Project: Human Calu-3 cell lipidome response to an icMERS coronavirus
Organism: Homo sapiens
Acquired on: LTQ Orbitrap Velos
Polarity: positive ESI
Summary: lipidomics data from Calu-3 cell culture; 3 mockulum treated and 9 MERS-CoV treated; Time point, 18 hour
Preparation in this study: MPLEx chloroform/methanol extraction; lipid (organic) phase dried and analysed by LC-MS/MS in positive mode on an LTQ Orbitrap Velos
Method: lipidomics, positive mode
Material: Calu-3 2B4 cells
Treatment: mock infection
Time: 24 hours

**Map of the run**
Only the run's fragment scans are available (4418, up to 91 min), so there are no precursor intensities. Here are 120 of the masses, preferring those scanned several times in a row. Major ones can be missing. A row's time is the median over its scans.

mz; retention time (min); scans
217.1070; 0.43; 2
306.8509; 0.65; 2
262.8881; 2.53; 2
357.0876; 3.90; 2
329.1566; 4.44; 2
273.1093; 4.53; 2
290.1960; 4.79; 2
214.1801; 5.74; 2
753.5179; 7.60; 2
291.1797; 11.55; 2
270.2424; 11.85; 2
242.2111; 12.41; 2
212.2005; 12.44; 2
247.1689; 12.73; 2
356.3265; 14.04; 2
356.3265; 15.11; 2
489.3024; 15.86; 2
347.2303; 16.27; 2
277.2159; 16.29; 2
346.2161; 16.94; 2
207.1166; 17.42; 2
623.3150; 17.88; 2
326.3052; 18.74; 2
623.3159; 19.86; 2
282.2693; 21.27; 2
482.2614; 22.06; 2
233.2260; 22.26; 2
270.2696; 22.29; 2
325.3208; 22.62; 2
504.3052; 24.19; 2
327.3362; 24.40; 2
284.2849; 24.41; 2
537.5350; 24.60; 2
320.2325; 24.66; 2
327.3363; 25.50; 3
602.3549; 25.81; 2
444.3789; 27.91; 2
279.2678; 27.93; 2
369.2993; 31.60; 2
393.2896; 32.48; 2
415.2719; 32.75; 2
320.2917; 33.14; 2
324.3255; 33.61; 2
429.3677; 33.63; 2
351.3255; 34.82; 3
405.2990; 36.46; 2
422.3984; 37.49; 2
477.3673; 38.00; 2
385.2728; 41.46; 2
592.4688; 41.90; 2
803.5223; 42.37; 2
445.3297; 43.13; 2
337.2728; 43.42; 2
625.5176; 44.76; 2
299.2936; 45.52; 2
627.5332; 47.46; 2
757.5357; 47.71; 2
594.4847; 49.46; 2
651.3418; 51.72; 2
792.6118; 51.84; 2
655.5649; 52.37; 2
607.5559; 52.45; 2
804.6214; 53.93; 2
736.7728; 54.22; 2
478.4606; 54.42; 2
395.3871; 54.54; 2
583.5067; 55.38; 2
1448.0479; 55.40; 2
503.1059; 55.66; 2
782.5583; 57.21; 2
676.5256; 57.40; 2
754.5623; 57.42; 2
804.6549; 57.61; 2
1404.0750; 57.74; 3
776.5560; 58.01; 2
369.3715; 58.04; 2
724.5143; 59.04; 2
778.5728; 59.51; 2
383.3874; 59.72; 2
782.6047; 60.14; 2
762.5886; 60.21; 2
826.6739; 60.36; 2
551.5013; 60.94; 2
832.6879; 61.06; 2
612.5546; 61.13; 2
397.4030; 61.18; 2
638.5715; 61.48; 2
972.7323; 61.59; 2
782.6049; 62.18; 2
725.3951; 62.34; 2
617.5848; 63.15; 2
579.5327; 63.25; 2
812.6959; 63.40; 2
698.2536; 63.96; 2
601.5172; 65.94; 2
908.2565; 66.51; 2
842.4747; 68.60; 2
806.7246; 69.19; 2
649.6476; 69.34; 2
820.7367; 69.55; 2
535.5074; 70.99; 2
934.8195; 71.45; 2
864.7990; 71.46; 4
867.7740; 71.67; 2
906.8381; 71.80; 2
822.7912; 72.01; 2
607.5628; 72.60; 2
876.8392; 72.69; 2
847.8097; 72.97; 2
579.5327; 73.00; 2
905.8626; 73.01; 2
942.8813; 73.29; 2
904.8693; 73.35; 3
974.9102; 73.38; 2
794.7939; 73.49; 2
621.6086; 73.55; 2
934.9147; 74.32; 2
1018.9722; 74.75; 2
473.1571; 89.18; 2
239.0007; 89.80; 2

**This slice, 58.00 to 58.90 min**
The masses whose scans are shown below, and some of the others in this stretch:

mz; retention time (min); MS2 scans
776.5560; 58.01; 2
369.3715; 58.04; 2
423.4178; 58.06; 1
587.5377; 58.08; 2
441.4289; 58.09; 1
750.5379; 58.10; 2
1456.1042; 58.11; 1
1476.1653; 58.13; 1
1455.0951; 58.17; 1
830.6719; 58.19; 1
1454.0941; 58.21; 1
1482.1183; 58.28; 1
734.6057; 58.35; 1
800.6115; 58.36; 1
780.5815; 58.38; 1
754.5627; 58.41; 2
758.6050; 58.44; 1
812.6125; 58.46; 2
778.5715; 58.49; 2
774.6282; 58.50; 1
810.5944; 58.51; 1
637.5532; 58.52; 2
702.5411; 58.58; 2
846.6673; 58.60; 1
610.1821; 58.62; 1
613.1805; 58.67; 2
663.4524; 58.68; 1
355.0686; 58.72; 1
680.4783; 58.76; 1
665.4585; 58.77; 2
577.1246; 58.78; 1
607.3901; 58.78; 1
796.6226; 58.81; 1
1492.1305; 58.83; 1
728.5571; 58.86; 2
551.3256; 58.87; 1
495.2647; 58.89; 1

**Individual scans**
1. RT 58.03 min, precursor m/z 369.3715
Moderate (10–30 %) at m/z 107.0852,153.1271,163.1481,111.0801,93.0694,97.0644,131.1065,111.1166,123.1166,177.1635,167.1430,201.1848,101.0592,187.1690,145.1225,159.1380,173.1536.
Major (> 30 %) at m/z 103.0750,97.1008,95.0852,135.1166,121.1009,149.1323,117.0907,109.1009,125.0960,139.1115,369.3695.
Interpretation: Assigned ions: 149.1323 C11H17+, 135.1166 C10H15+, 121.1009 C9H13+, 103.0750 C5H11O2+, 97.1008 C7H13+, 95.0852 C7H11+. Best ion formula, uncertain: C24H49O2+. Likely class: Fatty Acyls.

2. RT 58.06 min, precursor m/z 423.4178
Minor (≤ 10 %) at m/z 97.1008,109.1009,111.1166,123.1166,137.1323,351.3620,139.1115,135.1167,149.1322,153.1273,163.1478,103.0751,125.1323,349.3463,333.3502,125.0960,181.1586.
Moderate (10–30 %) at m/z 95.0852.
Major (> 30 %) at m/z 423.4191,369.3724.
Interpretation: Tentative formulas, best first: C28H55O2+, score 0.86. Top candidate: [M+H]+ of C28H54O2. If C28H55O2+: fragment formulas: 369.3724 C24H49O2+, 123.1166 C9H15+, 111.1166 C8H15+, 109.1009 C8H13+, 97.1008 C7H13+, 95.0852 C7H11+.

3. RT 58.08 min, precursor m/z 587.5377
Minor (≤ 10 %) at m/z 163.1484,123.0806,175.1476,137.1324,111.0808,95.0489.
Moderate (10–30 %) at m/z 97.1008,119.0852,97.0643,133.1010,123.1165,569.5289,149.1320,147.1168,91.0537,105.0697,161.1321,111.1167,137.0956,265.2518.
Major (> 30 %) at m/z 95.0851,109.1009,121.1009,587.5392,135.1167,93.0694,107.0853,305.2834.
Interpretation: Assigned product ions: 135.1167 C10H15+, 121.1009 C9H13+, 109.1009 C8H13+, 95.0851 C7H11+. Best ion formula, uncertain: C39H71O3+.

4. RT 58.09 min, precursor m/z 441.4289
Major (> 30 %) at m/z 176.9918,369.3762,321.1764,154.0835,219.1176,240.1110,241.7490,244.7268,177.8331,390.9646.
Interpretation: Best ion formula, uncertain: C28H57O3+. Another ion of the same compound would help confirm this.

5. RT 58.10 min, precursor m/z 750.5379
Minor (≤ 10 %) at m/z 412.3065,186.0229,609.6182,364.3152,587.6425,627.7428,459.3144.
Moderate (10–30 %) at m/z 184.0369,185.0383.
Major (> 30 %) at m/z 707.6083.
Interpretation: Composition C41H78NNaO7P+; not identified further. This scan alone may not settle the call. Much of the strong signal is not assigned to this ion.

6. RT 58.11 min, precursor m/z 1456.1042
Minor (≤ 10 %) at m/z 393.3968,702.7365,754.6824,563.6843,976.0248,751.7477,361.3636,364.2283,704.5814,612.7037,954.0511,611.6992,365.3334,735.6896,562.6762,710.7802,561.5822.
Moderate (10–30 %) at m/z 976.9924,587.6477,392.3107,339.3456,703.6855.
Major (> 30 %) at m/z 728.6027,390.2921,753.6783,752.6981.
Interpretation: Best ion formula, uncertain: C82H157N2O14P2+. Another ion of the same compound would help confirm this. Much of the strong signal is not assigned to this ion.

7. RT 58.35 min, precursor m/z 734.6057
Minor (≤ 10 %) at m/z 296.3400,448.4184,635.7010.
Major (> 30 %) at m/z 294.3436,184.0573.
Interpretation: Best ion formula, uncertain: C41H85NO7P+. This scan alone may not settle the call.

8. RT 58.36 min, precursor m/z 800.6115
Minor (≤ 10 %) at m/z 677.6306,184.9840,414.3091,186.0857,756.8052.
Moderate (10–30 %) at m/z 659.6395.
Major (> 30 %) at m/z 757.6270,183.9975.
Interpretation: Best ion formula, uncertain: C45H87NO8P+. This scan alone may not settle the call. Much of the strong signal is not assigned to this ion.

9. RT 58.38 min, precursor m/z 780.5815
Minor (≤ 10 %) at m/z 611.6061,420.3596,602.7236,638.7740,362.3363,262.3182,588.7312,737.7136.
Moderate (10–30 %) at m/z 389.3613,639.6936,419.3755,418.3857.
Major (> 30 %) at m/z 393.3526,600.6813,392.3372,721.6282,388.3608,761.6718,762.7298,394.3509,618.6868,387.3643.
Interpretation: Best ion formula, uncertain: C45H81NO7P+. What was isolated is the M+2 isotope of that ion.

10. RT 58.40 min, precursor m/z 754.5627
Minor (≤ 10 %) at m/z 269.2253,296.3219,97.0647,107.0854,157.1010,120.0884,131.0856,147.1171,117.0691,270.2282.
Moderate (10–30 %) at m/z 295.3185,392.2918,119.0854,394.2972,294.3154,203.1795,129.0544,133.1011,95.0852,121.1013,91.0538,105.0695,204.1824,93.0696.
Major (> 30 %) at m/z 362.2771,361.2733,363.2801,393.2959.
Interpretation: Low-mass fragments fit 133.1011 C10H13+, 129.0544 C6H9O3+, 121.1013 C9H13+, 119.0854 C9H11+, 95.0852 C7H11+.

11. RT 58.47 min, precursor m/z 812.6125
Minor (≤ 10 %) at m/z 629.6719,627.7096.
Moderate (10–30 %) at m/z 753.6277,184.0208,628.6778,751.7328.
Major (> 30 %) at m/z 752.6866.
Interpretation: Composition C46H87NO8P+; not identified further. This scan alone may not settle the call. Much of the strong signal is not assigned to this ion.

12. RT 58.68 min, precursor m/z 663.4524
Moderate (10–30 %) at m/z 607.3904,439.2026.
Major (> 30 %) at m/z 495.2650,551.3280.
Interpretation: Neutral losses: C4H8 to 607.3904. Fragment formulas: 607.3904 C38H56O4P+, 551.3280 C34H48O4P+, 495.2650 C30H40O4P+, 439.2026 C26H32O4P+. [M+H]+ of C42H63O4P; probably Tris(2,4-di-tert-butylphenyl)phosphate, CC(C)(C)c1ccc(OP(=O)(Oc2ccc(C(C)(C)C)cc2C(C)(C)C)Oc2ccc(C(C)(C)C)cc2C(C)(C)C)c(C(C)(C)C)c1 or a near isomer. Likely class: Organic phosphoric acids and derivatives.
Chance of each structure for C42H63O4P [M+H]+:
  Tris(2,4-di-tert-butylphenyl)phosphate, CC(C)(C)c1ccc(OP(=O)(Oc2ccc(C(C)(C)C)cc2C(C)(C)C)Oc2ccc(C(C)(C)C)cc2C(C)(C)C)c(C(C)(C)C)c1: 0.40
  tris(3,5-ditert-butylphenyl) phosphate, CC(C)(C)c1cc(OP(=O)(Oc2cc(C(C)(C)C)cc(C(C)(C)C)c2)Oc2cc(C(C)(C)C)cc(C(C)(C)C)c2)cc(C(C)(C)C)c1: 0.04
  not listed: 0.56

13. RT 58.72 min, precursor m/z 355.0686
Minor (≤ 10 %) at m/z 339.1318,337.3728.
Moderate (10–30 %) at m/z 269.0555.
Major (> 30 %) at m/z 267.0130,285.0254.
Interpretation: Likely inorganic or metal-containing ion. This scan alone may not settle the call.

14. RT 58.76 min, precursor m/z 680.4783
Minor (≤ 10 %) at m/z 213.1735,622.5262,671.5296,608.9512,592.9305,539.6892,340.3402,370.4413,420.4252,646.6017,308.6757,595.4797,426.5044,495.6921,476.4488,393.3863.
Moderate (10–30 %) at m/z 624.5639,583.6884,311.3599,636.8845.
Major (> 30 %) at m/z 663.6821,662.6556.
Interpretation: Best ion formula, uncertain: C42H67NO4P+. Another ion of the same compound would help confirm this. Much of the strong signal is not assigned to this ion.

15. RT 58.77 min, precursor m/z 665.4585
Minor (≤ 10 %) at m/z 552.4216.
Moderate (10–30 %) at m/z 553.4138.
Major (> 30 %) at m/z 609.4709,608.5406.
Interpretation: Best ion formula, uncertain: C42H64O4P+. What was isolated is the M+2 isotope of that ion.

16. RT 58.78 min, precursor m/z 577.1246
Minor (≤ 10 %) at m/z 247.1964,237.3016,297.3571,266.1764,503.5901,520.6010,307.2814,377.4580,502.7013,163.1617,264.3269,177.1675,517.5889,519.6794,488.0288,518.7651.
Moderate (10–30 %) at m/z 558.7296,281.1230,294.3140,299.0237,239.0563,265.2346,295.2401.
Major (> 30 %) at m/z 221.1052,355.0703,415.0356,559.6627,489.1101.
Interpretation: Likely siloxane background ion. This scan alone may not settle the call.

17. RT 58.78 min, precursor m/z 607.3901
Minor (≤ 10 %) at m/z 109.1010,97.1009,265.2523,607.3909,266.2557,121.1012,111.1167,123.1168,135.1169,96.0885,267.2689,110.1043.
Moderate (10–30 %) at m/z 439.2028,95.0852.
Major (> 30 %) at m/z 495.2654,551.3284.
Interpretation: Neutral losses: C4H8 to 551.3284. Assigned ions: 551.3284 C34H48O4P+, 495.2654 C30H40O4P+, 439.2028 C26H32O4P+, 109.1010 C8H13+, 97.1009 C7H13+, 95.0852 C7H11+. C38H56O4P+; most likely C38H55O4P as [M+H]+. No structure assigned.
Chance of each structure for C38H55O4P [M+H]+:
  CC(C)(C)c1ccc(OP(=O)(Oc2ccc(C(C)(C)C)cc2C(C)(C)C)Oc2ccc(C(C)(C)C)cc2C(C)(C)C)cc1 (in silico): 0.15
  (2-tert-butylphenyl) bis(2,4-ditert-butylphenyl) phosphate, CC(C)(C)c1ccc(OP(=O)(Oc2ccccc2C(C)(C)C)Oc2ccc(C(C)(C)C)cc2C(C)(C)C)c(C(C)(C)C)c1: 0.06
  not listed: 0.79

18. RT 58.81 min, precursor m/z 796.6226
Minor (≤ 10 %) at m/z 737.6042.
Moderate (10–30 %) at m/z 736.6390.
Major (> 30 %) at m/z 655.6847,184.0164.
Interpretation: Best ion formula, uncertain: C46H87NO7P+. This scan alone may not settle the call. Much of the strong signal is not assigned to this ion.

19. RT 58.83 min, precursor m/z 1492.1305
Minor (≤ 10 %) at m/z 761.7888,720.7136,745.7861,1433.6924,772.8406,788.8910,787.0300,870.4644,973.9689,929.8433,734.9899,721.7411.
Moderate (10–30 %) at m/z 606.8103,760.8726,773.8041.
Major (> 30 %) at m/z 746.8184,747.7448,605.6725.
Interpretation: Composition C82H161N2O16P2+; not identified further. Another ion of the same compound would help confirm this. Much of the strong signal is not assigned to this ion.

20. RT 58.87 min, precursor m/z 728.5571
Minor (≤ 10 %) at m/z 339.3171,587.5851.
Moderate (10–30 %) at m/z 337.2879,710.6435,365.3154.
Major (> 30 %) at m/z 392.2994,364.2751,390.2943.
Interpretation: Best ion formula, uncertain: C41H79NO7P+.

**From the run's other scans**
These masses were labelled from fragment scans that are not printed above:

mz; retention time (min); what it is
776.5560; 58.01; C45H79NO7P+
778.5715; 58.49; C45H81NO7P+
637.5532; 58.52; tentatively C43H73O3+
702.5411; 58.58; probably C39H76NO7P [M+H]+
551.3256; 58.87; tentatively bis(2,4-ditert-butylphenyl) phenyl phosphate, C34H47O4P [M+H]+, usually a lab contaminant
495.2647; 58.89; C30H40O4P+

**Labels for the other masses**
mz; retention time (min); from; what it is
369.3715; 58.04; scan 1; tentatively C24H49O2+
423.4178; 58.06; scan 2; unknown
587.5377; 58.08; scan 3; tentatively C39H71O3+
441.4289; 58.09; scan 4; tentatively C28H57O3+
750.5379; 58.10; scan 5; probably C41H78NNaO7P+ (the spectrum may be mixed)
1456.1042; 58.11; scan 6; tentatively C82H157N2O14P2+ (the spectrum may be mixed)
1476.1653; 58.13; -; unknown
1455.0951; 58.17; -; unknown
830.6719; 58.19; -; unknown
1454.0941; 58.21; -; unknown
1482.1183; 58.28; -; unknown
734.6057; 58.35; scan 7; tentatively C41H85NO7P+
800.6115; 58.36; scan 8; tentatively C45H87NO8P+ (the spectrum may be mixed)
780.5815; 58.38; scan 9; perhaps an isotope peak of C45H81NO7P+
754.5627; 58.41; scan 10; unknown
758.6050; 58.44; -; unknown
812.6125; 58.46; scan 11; probably C46H87NO8P+ (the spectrum may be mixed)
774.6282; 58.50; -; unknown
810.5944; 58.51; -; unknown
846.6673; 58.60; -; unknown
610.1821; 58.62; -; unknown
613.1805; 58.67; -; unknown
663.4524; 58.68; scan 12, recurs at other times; likely Tris(2,4-di-tert-butylphenyl)phosphate or an isomer, C42H63O4P [M+H]+, usually a lab contaminant (perhaps background, or a peak's tail)
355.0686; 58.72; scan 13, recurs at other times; probably an inorganic or metal-containing ion (perhaps background, or a peak's tail)
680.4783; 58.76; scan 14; tentatively C42H67NO4P+ (the spectrum may be mixed)
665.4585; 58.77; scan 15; perhaps an isotope peak of C42H64O4P+
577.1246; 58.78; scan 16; probably a siloxane background ion
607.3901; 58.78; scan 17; probably C38H55O4P [M+H]+
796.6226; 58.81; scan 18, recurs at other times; tentatively C46H87NO7P+ (the spectrum may be mixed) (perhaps background, or a peak's tail)
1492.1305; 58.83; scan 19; probably C82H161N2O16P2+ (the spectrum may be mixed)
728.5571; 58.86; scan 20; tentatively C41H79NO7P+